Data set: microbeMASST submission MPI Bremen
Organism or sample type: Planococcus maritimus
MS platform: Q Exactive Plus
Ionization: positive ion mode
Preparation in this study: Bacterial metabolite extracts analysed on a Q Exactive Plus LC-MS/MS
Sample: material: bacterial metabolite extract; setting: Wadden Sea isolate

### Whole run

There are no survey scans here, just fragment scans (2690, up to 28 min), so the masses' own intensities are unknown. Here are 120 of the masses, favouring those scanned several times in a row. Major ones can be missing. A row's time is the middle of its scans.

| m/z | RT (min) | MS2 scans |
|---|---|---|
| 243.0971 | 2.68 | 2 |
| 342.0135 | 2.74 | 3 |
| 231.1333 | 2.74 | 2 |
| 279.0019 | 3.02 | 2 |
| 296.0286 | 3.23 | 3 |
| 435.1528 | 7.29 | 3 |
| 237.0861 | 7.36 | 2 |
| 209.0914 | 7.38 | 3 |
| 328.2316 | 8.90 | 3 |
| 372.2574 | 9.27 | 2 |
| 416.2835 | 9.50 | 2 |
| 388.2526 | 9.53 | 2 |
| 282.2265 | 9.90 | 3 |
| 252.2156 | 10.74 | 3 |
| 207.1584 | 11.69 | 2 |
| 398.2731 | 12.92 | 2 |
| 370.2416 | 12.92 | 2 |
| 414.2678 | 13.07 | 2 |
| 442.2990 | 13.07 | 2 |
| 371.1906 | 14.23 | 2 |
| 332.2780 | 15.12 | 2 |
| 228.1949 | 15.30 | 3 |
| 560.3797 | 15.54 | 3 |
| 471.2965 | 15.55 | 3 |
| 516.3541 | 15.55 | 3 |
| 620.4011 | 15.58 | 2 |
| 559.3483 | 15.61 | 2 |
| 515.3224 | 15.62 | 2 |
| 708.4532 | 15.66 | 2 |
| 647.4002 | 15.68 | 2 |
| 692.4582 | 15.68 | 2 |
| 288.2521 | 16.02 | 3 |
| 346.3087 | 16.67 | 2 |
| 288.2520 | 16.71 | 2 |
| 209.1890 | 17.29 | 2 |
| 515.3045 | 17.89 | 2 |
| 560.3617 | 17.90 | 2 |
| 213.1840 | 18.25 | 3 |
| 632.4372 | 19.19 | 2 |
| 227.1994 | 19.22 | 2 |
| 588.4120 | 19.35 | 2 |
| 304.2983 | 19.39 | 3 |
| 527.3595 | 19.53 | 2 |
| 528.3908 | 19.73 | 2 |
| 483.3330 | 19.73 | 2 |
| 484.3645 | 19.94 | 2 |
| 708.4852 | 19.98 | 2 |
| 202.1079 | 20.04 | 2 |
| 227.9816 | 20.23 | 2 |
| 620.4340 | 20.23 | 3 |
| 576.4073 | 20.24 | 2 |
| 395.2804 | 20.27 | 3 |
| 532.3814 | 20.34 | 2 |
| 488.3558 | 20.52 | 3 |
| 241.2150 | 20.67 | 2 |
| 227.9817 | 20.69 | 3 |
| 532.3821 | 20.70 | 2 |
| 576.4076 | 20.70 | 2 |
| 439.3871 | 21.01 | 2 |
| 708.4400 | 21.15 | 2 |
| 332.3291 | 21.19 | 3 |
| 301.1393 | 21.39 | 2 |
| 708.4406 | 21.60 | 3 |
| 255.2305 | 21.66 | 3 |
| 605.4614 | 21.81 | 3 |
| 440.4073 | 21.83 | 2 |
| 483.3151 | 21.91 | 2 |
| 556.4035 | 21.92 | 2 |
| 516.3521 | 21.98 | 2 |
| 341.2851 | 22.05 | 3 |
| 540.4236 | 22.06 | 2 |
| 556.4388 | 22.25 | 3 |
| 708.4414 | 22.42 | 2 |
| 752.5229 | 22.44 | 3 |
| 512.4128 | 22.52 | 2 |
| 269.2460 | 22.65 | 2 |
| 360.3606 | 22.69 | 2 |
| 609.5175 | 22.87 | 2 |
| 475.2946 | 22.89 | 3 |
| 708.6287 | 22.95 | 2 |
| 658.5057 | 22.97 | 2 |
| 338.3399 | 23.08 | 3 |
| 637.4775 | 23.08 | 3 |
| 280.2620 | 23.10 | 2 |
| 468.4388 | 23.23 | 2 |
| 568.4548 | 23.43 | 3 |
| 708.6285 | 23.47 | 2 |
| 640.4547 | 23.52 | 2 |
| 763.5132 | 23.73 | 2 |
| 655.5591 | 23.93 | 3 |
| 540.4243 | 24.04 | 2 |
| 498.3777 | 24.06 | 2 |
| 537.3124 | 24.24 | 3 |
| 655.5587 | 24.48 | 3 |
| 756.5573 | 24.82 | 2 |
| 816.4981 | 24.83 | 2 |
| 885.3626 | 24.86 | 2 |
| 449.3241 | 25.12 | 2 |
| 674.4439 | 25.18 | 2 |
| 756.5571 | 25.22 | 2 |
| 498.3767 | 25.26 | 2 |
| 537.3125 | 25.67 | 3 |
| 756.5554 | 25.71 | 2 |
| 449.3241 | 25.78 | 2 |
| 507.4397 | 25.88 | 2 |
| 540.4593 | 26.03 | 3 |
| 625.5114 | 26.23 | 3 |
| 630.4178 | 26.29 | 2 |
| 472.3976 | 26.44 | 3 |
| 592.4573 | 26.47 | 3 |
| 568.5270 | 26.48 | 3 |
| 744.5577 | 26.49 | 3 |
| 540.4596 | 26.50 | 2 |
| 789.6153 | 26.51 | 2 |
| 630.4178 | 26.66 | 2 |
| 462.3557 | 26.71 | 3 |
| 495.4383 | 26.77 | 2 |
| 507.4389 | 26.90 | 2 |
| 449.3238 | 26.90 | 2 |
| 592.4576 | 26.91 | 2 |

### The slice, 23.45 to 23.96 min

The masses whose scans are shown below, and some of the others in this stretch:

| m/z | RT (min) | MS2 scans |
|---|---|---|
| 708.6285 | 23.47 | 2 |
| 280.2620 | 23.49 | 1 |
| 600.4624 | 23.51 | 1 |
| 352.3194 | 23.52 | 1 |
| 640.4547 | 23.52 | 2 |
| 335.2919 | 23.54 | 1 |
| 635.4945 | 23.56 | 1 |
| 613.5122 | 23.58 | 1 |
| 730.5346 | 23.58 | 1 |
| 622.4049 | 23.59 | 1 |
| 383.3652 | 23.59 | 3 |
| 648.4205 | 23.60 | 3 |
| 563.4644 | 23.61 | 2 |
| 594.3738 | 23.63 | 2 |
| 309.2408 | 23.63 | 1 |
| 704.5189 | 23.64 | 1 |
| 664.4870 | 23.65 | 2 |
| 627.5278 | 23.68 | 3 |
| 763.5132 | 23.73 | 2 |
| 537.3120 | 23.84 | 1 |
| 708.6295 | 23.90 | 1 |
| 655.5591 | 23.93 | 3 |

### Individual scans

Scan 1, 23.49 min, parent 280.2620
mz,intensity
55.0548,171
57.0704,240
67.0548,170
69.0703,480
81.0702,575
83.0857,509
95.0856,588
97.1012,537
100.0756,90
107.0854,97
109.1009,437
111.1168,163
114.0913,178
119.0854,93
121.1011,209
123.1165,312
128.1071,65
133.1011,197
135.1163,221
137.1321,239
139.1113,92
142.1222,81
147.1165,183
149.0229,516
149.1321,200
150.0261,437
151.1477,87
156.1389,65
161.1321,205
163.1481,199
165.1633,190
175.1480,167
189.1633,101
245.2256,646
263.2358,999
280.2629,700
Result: Composition C18H34NO+; not identified further. Confidence 1.00. Likely class: Fatty Acyls. Possibly formed in the source.

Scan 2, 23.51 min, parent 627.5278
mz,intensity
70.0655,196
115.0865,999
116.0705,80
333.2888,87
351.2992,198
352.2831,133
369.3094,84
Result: Ion C36H71N2O6+, likely [M+H]+ of C36H70N2O6; structure open. Confidence 0.92.

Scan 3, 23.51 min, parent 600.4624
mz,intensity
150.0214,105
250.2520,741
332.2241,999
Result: Composition C34H66NO5S+; not identified further. Confidence 0.91. Likely class: Fatty Acyls.
Ranked candidates:
  Flavocristamide A, CC(C)CCCCCCCCCC=CC(O)C(CS(=O)(=O)O)NC(=O)CC(O)CCCCCCCCCCCC(C)C as [M+H-H2O]+ 19%
  CCCCCCCC=CCCCCCCCC(=O)NC(CS(=O)(=O)O)C(O)C=CCCCCCCCCCCCC as [M+H]+ 5%
  something else 76%

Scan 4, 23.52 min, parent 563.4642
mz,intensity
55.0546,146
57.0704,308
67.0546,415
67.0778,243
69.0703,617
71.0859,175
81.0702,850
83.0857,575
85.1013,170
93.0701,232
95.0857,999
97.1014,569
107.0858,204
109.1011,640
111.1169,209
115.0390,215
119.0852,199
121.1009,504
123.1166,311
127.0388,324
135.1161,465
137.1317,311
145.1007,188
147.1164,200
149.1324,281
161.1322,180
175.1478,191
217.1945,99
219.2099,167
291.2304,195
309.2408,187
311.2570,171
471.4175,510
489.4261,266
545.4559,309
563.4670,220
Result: Tentative composition C35H63O5+. Confidence 0.79.

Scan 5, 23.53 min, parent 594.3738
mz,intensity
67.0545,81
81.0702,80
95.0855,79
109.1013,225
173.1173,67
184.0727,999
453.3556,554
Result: Composition C29H57NO9P+; not identified further. Confidence 1.00.

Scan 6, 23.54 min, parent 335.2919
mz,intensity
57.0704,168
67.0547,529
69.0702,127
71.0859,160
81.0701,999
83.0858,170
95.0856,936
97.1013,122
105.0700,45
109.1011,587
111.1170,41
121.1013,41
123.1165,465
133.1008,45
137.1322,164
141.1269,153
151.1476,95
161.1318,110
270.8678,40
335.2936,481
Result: Composition C22H39O2+; not identified further. Confidence 1.00. Likely class: Fatty Acyls.

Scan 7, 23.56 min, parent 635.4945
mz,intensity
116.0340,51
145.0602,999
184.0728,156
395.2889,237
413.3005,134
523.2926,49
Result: Ion C35H68N2NaO6+, likely [M+Na]+ of C35H68N2O6; structure open. This ion alone may not settle the call. Confidence 0.92.

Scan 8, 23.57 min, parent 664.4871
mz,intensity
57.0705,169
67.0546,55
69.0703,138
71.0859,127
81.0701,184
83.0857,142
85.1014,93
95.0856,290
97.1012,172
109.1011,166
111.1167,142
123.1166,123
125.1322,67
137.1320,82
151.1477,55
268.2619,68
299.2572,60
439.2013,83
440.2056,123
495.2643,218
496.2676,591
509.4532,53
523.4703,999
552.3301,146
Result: Fragments are those of a phosphatidylethanolamine. Mass fits PE 30:0, C35H70NO8P, as [M+H]+. Only the total of carbons and double bonds is known.

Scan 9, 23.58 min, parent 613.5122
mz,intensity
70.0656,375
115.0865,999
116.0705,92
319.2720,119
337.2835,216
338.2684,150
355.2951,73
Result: Ion C35H69N2O6+, likely [M+H]+ of C35H68N2O6; structure open. Confidence 0.99.
Ranked candidates for C35H68N2O6 [M+H]+:
  CC(C)CCCCCCCCCC(O)CC(=O)OC(CCCCCCCCCC(C)C)CC(=O)NC(CCCN)C(=O)O (in silico) 13%
  something else 87%

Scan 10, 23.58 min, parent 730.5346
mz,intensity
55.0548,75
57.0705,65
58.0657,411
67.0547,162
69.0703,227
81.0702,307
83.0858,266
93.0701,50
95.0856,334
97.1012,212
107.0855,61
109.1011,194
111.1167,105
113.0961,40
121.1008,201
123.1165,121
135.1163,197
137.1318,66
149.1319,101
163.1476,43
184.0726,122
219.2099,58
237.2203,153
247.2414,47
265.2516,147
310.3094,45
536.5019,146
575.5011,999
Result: Ion C40H77NO8P+, likely [M+H]+ of C40H76NO8P; structure open. Confidence 0.99.
Ranked candidates for C40H76NO8P [M+H]+:
  PE-NMe(18:1(11Z)/16:1(9Z)), CCCCCCC=CCCCCCCCCCC(=O)OCC(COP(=O)(O)OCCNC)OC(=O)CCCCCCCC=CCCCCCC 17%
  PE-NMe(16:1(9Z)/18:1(9Z)), CCCCCCC=CCCCCCCCC(=O)OCC(COP(=O)(O)OCCNC)OC(=O)CCCCCCCC=CCCCCCCCC 15%
  something else 68%

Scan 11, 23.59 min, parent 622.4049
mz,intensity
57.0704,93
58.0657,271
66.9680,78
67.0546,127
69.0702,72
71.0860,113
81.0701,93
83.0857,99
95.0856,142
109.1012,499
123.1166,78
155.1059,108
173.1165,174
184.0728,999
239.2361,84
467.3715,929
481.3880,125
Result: Composition C31H61NO9P+; not identified further. Confidence 0.98. Likely class: Glycerophospholipids.

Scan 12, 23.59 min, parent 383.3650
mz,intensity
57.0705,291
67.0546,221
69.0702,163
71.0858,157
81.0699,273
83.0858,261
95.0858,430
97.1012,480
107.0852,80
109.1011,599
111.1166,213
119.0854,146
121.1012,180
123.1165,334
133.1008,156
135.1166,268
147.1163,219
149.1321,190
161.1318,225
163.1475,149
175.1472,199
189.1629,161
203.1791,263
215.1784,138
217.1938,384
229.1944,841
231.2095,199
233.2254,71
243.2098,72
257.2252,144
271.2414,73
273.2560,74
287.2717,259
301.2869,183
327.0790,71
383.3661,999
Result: Composition C28H47+; not identified further. Confidence 0.97.

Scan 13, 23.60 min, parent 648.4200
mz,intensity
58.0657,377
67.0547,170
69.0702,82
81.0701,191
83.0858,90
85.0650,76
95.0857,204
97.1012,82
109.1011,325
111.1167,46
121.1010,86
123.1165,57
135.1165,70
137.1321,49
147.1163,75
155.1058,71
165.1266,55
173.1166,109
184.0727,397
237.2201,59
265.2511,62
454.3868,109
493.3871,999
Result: Ion C33H63NO9P+, likely [M+H]+ of C33H62NO9P; structure open. Confidence 0.93.
Ranked candidates for C33H62NO9P [M+H]+:
  CCCCCCCCC=CCCCCCCCC(=O)OCC(COP(=O)(O)OCCNC)OC(=O)CCCCCCCC=O (in silico) 15%
  something else 85%

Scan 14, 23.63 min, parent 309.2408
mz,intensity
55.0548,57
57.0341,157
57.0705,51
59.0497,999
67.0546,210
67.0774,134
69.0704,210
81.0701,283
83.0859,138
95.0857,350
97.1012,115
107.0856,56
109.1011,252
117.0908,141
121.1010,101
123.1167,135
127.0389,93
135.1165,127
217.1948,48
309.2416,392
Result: Composition C19H33O3+; not identified further. Confidence 1.00.

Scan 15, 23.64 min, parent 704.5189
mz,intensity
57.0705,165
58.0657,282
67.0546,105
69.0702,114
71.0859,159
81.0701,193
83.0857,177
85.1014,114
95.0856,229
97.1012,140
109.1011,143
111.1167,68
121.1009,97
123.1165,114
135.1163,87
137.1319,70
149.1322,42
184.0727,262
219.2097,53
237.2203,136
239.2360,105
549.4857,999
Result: Ion C38H75NO8P+, likely [M+H]+ of C38H74NO8P; structure open. Confidence 1.00.
Ranked candidates for C38H74NO8P [M+H]+:
  CCCCCCC=CCCCCCCCC(=O)OC(COC(=O)CCCCCCCCCCCCCCC)COP(=O)(O)OCCNC 45%
  CCCCC=CCCCCCCCC(=O)OC(COC(=O)CCCCCCCCCCCCCCCCC)COP(=O)(O)OCCNC 3%
  something else 52%

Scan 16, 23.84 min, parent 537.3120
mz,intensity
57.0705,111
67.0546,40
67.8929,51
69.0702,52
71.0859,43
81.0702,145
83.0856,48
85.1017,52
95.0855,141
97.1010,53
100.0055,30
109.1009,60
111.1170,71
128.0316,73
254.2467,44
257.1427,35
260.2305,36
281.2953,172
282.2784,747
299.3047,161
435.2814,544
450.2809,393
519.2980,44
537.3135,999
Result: [M+Na]+ of C26H46N2O8; a weak lead is Serratamolide-A, CCCCCCCC1CC(=O)NC(CO)C(=O)OC(CCCCCCC)CC(=O)NC(CO)C(=O)O1 or something close to it. Confidence 0.57.

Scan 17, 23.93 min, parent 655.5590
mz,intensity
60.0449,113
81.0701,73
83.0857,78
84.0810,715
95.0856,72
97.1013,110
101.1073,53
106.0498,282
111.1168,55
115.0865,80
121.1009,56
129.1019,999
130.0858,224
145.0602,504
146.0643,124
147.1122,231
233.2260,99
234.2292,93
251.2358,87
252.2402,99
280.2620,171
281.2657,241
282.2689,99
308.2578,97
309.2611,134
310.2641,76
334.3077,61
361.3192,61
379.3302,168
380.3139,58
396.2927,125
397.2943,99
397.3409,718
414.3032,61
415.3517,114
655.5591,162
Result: Ion C38H75N2O6+, likely [M+H]+ of C38H74N2O6; structure open. Confidence 0.95.

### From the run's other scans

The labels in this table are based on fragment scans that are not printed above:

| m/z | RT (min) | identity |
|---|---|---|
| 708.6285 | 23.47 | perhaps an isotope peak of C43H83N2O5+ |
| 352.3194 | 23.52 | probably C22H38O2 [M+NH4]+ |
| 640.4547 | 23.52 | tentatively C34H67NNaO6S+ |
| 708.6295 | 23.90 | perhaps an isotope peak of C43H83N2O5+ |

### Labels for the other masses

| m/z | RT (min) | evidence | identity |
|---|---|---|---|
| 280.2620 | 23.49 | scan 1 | C18H34NO+ |
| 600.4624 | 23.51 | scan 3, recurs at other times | C34H66NO5S+ (perhaps background, or a peak's tail) |
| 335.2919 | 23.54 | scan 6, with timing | probably [M+H]+ of the molecule that gives 352.3194 (C22H38O2) |
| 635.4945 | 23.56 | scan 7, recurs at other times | probably C35H68N2O6 [M+Na]+ (perhaps background, or a peak's tail) |
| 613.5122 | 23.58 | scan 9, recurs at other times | probably C35H68N2O6 [M+H]+ (perhaps background, or a peak's tail) |
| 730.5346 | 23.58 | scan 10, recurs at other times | probably C40H76NO8P [M+H]+ (perhaps background, or a peak's tail) |
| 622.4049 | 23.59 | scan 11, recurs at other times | C31H61NO9P+ (perhaps background, or a peak's tail) |
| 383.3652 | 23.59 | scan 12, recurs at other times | C28H47+ (perhaps background, or a peak's tail) |
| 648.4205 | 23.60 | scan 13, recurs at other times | probably C33H62NO9P [M+H]+ (perhaps background, or a peak's tail) |
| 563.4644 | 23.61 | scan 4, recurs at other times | tentatively C35H63O5+ (perhaps background, or a peak's tail) |
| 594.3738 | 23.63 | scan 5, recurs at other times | C29H57NO9P+ (perhaps background, or a peak's tail) |
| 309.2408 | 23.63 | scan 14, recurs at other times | C19H33O3+ (perhaps background, or a peak's tail) |
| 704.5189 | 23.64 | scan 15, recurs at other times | probably C38H74NO8P [M+H]+ (perhaps background, or a peak's tail) |
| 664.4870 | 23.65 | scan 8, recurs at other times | PE 30:0, C35H70NO8P [M+H]+ (perhaps background, or a peak's tail) |
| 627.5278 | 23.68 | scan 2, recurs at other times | probably C36H70N2O6 [M+H]+ (perhaps background, or a peak's tail) |
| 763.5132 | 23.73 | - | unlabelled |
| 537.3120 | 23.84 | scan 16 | tentatively Serratamolide-A or an isomer, C26H46N2O8 [M+Na]+ |
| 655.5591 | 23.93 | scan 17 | probably C38H74N2O6 [M+H]+ |

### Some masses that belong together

- At 23.52 min, 2 masses probably come from one molecule, C22H38O2: 352.3194 [M+NH4]+ and 335.2919 [M+H]+.